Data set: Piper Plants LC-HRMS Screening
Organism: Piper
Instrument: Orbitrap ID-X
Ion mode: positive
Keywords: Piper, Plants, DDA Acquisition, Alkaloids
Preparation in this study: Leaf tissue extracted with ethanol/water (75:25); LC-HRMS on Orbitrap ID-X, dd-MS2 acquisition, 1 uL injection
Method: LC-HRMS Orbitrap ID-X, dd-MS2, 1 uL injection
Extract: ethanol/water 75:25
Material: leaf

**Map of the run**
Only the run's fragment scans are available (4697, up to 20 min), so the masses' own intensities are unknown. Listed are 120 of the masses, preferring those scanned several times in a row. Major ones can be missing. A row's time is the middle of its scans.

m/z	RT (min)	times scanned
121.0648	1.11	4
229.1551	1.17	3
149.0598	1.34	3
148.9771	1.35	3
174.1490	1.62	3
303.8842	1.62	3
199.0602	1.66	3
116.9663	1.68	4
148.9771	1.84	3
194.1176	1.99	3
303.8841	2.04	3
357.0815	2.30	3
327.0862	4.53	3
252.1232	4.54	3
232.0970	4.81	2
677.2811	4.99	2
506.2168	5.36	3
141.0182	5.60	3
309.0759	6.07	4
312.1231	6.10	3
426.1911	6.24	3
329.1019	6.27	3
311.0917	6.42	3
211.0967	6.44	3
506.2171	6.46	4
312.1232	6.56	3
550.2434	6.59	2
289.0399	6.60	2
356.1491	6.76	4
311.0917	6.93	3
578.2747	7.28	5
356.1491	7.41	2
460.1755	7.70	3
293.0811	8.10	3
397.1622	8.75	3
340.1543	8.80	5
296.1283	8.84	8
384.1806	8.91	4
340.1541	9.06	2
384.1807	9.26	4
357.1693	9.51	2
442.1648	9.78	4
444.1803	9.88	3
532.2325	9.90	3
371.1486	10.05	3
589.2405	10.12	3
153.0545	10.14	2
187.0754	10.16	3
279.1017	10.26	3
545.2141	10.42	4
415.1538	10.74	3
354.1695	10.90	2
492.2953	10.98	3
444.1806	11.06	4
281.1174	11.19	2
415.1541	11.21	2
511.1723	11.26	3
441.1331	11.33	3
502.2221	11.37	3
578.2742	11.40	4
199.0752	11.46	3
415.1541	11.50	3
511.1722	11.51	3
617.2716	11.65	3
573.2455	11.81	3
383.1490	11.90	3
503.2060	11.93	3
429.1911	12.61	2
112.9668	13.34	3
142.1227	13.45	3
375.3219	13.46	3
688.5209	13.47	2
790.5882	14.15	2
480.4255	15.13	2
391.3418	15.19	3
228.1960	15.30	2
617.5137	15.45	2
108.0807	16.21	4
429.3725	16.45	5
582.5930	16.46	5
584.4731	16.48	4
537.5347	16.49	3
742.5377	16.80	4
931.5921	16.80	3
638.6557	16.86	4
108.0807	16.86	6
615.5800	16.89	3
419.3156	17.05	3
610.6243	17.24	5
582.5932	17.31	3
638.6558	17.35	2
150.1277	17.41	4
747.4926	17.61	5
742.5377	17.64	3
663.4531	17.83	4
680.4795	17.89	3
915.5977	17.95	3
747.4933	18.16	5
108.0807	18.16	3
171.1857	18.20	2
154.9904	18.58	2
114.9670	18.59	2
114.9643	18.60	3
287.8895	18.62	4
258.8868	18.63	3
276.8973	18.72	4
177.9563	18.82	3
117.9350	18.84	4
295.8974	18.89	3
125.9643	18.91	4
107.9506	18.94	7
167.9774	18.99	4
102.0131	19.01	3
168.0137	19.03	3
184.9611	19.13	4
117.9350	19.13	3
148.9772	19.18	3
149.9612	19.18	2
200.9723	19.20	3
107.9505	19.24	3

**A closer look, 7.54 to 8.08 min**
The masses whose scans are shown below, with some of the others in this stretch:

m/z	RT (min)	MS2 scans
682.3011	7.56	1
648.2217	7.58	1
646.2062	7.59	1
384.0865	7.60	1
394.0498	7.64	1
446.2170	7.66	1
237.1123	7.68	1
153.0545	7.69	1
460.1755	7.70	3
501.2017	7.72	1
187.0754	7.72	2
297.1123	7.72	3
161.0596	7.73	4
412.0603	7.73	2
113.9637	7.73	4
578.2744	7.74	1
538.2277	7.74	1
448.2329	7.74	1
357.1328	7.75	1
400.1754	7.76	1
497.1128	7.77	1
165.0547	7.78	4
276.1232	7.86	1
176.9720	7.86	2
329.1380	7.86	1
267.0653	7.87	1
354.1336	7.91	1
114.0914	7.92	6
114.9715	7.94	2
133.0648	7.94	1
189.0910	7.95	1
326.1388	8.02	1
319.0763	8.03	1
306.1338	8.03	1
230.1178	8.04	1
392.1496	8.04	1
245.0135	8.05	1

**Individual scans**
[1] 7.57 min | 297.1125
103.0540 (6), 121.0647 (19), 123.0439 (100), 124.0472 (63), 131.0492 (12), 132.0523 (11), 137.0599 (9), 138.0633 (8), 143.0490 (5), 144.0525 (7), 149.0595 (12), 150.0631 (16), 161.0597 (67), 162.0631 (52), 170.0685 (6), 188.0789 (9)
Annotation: Likely formula C18H16O4 ([M+H]+, ion C18H17O4+). This scan alone may not settle the call.
Fragment ions: m/z 103.0540 C8H7+ | m/z 121.0647 C8H9O+ | m/z 123.0439 C7H7O2+ | m/z 131.0492 C9H7O+ | m/z 137.0599 C8H9O2+ | m/z 143.0490 C10H7O+ | m/z 149.0595 C9H9O2+ | m/z 161.0597 C10H9O2+

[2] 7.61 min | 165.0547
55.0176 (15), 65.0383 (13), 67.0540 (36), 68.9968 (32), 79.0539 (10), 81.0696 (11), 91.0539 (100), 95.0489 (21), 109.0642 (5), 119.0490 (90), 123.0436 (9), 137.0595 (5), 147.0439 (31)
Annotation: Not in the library, but it fragments like 1,3,6,8-Tetrahydroxynaphthalene (Oc1cc(O)c2c(O)cc(O)cc2c1) offset by -27.9949 = -CO. So [M+H]+ of C9H8O3. The scaffold is a hypothesis.
Fragment ions: m/z 55.0176 C3H3O+ | m/z 65.0383 C5H5+ | m/z 67.0540 C5H7+ | m/z 68.9968 C3HO2+ | m/z 79.0539 C6H7+ | m/z 81.0696 C6H9+ | m/z 91.0539 C7H7+ | m/z 95.0489 C6H7O+ | m/z 109.0642 C7H9O+ | m/z 119.0490 C8H7O+ | m/z 123.0436 C7H7O2+ | m/z 137.0595 C8H9O2+ | m/z 147.0439 C9H7O2+

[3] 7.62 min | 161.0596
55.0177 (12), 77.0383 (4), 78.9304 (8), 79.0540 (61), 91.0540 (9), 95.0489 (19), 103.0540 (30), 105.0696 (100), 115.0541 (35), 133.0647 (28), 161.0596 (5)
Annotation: Ion formula C10H9O2+; adduct and structure open.
Fragment ions: m/z 55.0177 C3H3O+ | m/z 77.0383 C6H5+ | m/z 79.0540 C6H7+ | m/z 91.0540 C7H7+ | m/z 95.0489 C6H7O+ | m/z 103.0540 C8H7+ | m/z 105.0696 C8H9+ | m/z 115.0541 C9H7+ | m/z 133.0647 C9H9O+ | m/z 161.0596 precursor

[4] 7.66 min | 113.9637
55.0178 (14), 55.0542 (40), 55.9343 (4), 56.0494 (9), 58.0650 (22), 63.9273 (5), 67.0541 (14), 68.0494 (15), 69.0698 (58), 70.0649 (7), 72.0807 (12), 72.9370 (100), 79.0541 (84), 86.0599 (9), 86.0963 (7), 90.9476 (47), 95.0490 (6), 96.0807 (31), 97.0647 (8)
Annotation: Probably not a sample metabolite as such: iron adduct ion, FeC2H4NO+. This scan alone may not settle the call.

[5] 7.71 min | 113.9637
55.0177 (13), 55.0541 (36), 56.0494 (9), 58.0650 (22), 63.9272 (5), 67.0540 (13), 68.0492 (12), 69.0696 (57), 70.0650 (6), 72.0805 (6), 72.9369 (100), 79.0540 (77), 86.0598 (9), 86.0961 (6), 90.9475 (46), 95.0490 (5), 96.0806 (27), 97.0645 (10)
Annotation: Probably not a sample metabolite as such: iron adduct ion, FeC2H4NO+. This scan alone may not settle the call.

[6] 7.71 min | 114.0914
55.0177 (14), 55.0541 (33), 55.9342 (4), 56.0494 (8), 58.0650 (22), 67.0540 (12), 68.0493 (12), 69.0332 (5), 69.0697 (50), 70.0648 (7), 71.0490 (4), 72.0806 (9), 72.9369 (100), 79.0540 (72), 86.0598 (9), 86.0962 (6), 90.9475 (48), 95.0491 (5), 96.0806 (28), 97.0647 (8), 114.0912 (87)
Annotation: Likely formula C6H11NO ([M+H]+, ion C6H12NO+).
Possible structures (probability): 12% Caprolactam, OC1=NCCCCC1 as [M+H]+ | 4% Aminocaproic acid, NCCCCCC(=O)O as [M+H-H2O]+ | 4% Leucine, CC(C)CC(N)C(=O)O as [M+H-H2O]+ | 3% 3-iminohexan-2-one, CCCC(=N)C(C)=O as [M+H]+ | 77% not listed
Fragment ions: m/z 55.0177 C3H3O+ | m/z 55.0541 C4H7+ | m/z 56.0494 C3H6N+ | m/z 58.0650 C3H8N+ | m/z 67.0540 C5H7+ | m/z 68.0493 C4H6N+ | m/z 69.0332 C4H5O+ | m/z 69.0697 C5H9+ | m/z 70.0648 C4H8N+ | m/z 71.0490 C4H7O+ | m/z 72.0806 C4H10N+ | m/z 79.0540 C6H7+ | m/z 86.0598 C4H8NO+ | m/z 86.0962 C5H12N+ | m/z 96.0806 C6H10N+ | m/z 97.0647 C6H9O+ | m/z 114.0912 precursor

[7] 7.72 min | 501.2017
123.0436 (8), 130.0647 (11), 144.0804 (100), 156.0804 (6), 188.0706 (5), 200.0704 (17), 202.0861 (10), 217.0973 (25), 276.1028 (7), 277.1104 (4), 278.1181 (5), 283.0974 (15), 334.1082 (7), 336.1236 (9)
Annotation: Best ion formula, uncertain: C29H29N2O6+.
Fragment ions: m/z 123.0436 C7H7O2+ | m/z 130.0647 C9H8N+ | m/z 144.0804 C10H10N+ | m/z 156.0804 C11H10N+ | m/z 188.0706 C11H10NO2+ | m/z 200.0704 C12H10NO2+ | m/z 202.0861 C12H12NO2+ | m/z 217.0973 C12H13N2O2+

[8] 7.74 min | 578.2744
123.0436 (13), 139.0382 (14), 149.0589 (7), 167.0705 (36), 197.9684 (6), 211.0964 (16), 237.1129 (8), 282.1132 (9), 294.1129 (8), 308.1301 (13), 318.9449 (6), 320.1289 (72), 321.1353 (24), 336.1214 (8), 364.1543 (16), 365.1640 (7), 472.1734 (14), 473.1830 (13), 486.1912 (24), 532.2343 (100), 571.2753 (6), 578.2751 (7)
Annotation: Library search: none. Formula: undetermined. Low-mass fragments fit 139.0382 C7H7O3+, 123.0436 C7H7O2+.

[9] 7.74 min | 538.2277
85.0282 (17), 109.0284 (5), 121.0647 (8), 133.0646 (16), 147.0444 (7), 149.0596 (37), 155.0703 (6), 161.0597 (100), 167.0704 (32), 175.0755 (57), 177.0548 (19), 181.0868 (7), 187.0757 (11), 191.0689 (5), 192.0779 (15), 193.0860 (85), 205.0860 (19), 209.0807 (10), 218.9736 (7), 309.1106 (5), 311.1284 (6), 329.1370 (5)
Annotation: Likely formula C26H32O11 ([M+NH4]+, ion C26H36NO11+).
Fragment ions: m/z 85.0282 C4H5O2+ | m/z 109.0284 C6H5O2+ | m/z 121.0647 C8H9O+ | m/z 133.0646 C9H9O+ | m/z 147.0444 C9H7O2+ | m/z 149.0596 C9H9O2+ | m/z 155.0703 C8H11O3+ | m/z 161.0597 C10H9O2+ | m/z 167.0704 C9H11O3+ | m/z 175.0755 C11H11O2+ | m/z 177.0548 C10H9O3+ | m/z 187.0757 C12H11O2+ | m/z 192.0779 C11H12O3+• | m/z 193.0860 C11H13O3+ | m/z 205.0860 C12H13O3+ | m/z 209.0807 C11H13O4+ | m/z 329.1370 C19H21O5+

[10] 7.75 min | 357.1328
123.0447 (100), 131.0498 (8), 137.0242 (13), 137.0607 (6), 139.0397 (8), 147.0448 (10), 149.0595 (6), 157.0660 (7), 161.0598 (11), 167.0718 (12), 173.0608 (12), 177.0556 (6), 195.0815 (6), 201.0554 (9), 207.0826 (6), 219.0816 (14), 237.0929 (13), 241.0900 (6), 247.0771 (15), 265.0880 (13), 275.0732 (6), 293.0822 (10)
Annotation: Likely formula C20H20O6 ([M+H]+, ion C20H21O6+).
Fragment ions: m/z 123.0447 C7H7O2+ | m/z 131.0498 C9H7O+ | m/z 139.0397 C7H7O3+ | m/z 149.0595 C9H9O2+ | m/z 161.0598 C10H9O2+

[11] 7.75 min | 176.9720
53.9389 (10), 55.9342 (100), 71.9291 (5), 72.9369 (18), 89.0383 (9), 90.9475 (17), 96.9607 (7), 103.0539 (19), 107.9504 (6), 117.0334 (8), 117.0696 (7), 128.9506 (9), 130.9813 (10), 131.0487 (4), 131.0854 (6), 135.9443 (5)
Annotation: Likely inorganic or metal-containing ion.

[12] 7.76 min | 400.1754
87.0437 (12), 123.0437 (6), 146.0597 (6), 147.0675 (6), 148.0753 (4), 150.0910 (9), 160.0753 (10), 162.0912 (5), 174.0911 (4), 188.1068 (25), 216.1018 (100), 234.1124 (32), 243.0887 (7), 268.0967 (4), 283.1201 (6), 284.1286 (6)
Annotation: Ion formula C22H26NO6+; adduct and structure open.
Fragment ions: m/z 87.0437 C4H7O2+ | m/z 123.0437 C7H7O2+ | m/z 146.0597 C9H8NO+ | m/z 148.0753 C9H10NO+ | m/z 150.0910 C9H12NO+ | m/z 160.0753 C10H10NO+ | m/z 162.0912 C10H12NO+ | m/z 174.0911 C11H12NO+ | m/z 188.1068 C12H14NO+ | m/z 216.1018 C13H14NO2+ | m/z 234.1124 C13H16NO3+ | m/z 268.0967 C16H14NO3+

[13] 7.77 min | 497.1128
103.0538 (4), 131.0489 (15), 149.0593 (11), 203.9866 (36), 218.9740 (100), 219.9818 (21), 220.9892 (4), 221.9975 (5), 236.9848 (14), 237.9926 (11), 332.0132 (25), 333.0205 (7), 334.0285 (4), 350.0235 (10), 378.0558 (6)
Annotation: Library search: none. Tentative formulas, best first: C23H21N4O7S+, score 0.18.

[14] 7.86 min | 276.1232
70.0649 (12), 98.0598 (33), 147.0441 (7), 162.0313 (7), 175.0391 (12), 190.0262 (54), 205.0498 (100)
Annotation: Likely formula C15H17NO4 ([M+H]+, ion C15H18NO4+).
Possible structures for C15H17NO4 [M+H]+ (probability): 49% COc1cc2c(cc1C=CC(=O)N1CCCC1)OCO2 | 5% COc1cc(C=CC(=O)N2CCCC2)cc2c1OCO2 | 46% not listed
Fragment ions: m/z 70.0649 C4H8N+ | m/z 98.0598 C5H8NO+ | m/z 147.0441 C9H7O2+ | m/z 175.0391 C10H7O3+ | m/z 190.0262 C10H6O4+• | m/z 205.0498 C11H9O4+

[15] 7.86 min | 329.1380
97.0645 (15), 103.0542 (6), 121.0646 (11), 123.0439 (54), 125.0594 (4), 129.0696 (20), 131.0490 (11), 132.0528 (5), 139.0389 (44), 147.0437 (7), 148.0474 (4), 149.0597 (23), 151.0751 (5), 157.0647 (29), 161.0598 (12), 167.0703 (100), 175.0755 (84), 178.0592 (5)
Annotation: Best ion formula, uncertain: C19H21O5+.
Fragment ions: m/z 97.0645 C6H9O+ | m/z 103.0542 C8H7+ | m/z 121.0646 C8H9O+ | m/z 123.0439 C7H7O2+ | m/z 125.0594 C7H9O2+ | m/z 129.0696 C10H9+ | m/z 131.0490 C9H7O+ | m/z 139.0389 C7H7O3+ | m/z 147.0437 C9H7O2+ | m/z 149.0597 C9H9O2+ | m/z 151.0751 C9H11O2+ | m/z 157.0647 C11H9O+ | m/z 161.0598 C10H9O2+ | m/z 167.0703 C9H11O3+ | m/z 175.0755 C11H11O2+

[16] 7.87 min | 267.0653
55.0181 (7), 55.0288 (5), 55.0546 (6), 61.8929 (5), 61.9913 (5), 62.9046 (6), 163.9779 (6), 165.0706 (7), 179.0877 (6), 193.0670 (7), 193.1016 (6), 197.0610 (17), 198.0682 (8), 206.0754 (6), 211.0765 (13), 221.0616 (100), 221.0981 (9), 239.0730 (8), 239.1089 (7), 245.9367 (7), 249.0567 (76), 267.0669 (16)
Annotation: Best ion formula, uncertain: C16H11O4+. May be an in-source fragment.

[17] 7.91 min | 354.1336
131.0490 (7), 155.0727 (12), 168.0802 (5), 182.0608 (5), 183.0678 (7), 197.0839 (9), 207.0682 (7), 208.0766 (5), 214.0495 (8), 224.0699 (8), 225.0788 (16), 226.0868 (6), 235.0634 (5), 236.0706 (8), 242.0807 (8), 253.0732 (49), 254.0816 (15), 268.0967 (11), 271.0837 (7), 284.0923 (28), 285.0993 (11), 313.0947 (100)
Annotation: Ion formula C20H20NO5+; adduct and structure open.
Fragment ions: m/z 131.0490 C9H7O+ | m/z 155.0727 C11H9N+• | m/z 168.0802 C12H10N+ | m/z 214.0495 C12H8NO3+ | m/z 224.0699 C14H10NO2+ | m/z 225.0788 C14H11NO2+• | m/z 236.0706 C15H10NO2+ | m/z 242.0807 C14H12NO3+ | m/z 253.0732 C15H11NO3+• | m/z 254.0816 C15H12NO3+ | m/z 268.0967 C16H14NO3+ | m/z 285.0993 C16H15NO4+• | m/z 313.0947 C17H15NO5+•

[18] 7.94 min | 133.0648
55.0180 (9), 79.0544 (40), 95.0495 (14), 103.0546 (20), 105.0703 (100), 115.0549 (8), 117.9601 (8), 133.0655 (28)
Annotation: Ion formula C9H9O+; adduct and structure open.
Fragment ions: m/z 55.0180 C3H3O+ | m/z 79.0544 C6H7+ | m/z 95.0495 C6H7O+ | m/z 103.0546 C8H7+ | m/z 105.0703 C8H9+ | m/z 115.0549 C9H7+ | m/z 133.0655 precursor

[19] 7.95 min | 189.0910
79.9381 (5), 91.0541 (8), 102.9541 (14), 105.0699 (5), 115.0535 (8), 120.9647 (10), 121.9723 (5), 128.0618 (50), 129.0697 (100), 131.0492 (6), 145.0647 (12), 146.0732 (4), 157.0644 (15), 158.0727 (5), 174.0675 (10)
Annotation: Ion formula C12H13O2+; adduct and structure open.
Fragment ions: m/z 91.0541 C7H7+ | m/z 105.0699 C8H9+ | m/z 115.0535 C9H7+ | m/z 128.0618 C10H8+• | m/z 129.0697 C10H9+ | m/z 131.0492 C9H7O+ | m/z 145.0647 C10H9O+ | m/z 157.0644 C11H9O+ | m/z 174.0675 C11H10O2+•

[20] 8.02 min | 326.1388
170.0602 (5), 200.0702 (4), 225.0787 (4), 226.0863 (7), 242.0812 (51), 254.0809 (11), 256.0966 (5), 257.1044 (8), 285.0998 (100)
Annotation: Ion formula C19H20NO4+; adduct and structure open.
Fragment ions: m/z 170.0602 C11H8NO+ | m/z 200.0702 C12H10NO2+ | m/z 226.0863 C14H12NO2+ | m/z 242.0812 C14H12NO3+ | m/z 254.0809 C15H12NO3+ | m/z 256.0966 C15H14NO3+ | m/z 285.0998 C16H15NO4+•

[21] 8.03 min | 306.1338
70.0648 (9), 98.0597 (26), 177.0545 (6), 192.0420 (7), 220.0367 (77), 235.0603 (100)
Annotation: Ion formula C16H20NO5+; adduct and structure open.
Fragment ions: m/z 70.0648 C4H8N+ | m/z 98.0597 C5H8NO+ | m/z 177.0545 C10H9O3+ | m/z 220.0367 C11H8O5+• | m/z 235.0603 C12H11O5+

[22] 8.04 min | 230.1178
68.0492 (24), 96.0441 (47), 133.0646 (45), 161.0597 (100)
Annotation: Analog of Piperlotine A (COc1ccc(C=CC(=O)N2CCCC2)cc1); mass difference -2.0157, -H2. So [M+H]+ of C14H15NO2. Reads as two fewer hydrogens (one more ring or double bond). The link is tentative.
Fragment ions: m/z 68.0492 C4H6N+ | m/z 96.0441 C5H6NO+ | m/z 133.0646 C9H9O+ | m/z 161.0597 C10H9O2+

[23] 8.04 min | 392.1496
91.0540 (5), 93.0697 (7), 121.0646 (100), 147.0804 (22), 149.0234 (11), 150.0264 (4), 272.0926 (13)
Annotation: Best ion formula, uncertain: C23H22NO5+.
Fragment ions: m/z 91.0540 C7H7+ | m/z 93.0697 C7H9+ | m/z 121.0646 C8H9O+ | m/z 147.0804 C10H11O+ | m/z 149.0234 C8H5O3+

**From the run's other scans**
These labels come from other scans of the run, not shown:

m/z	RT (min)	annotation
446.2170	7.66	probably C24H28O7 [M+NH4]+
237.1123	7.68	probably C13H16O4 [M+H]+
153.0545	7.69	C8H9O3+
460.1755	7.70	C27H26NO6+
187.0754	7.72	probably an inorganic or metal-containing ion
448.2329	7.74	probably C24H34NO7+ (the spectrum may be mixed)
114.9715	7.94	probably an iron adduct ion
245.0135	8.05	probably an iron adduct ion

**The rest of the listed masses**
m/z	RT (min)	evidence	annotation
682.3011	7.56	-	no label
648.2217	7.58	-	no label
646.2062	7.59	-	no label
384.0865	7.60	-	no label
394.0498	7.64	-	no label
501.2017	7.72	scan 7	tentatively C29H29N2O6+
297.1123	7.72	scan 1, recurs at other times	probably C18H16O4 [M+H]+ (perhaps background, or a peak's tail)
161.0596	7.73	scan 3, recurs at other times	C10H9O2+ (perhaps background, or a peak's tail)
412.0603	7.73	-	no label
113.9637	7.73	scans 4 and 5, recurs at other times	probably an iron adduct ion (perhaps background, or a peak's tail)
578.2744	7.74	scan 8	no label
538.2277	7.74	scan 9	probably C26H32O11 [M+NH4]+
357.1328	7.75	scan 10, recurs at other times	probably C20H20O6 [M+H]+ (perhaps background, or a peak's tail)
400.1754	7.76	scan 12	C22H26NO6+
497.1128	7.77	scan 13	no label
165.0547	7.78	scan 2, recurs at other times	probably C9H8O3 [M+H]+ (perhaps background, or a peak's tail)
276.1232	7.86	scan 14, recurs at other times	probably C15H17NO4 [M+H]+ (perhaps background, or a peak's tail)
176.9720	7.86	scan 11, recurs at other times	probably an inorganic or metal-containing ion (perhaps background, or a peak's tail)
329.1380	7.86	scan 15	tentatively C19H21O5+
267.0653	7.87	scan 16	tentatively C16H11O4+
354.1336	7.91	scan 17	C20H20NO5+
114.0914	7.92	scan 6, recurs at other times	probably C6H11NO [M+H]+ (perhaps background, or a peak's tail)
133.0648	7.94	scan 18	C9H9O+
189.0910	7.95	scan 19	C12H13O2+
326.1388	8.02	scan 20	C19H20NO4+
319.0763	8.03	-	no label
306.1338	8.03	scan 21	C16H20NO5+
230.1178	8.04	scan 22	probably C14H15NO2 [M+H]+
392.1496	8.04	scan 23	tentatively C23H22NO5+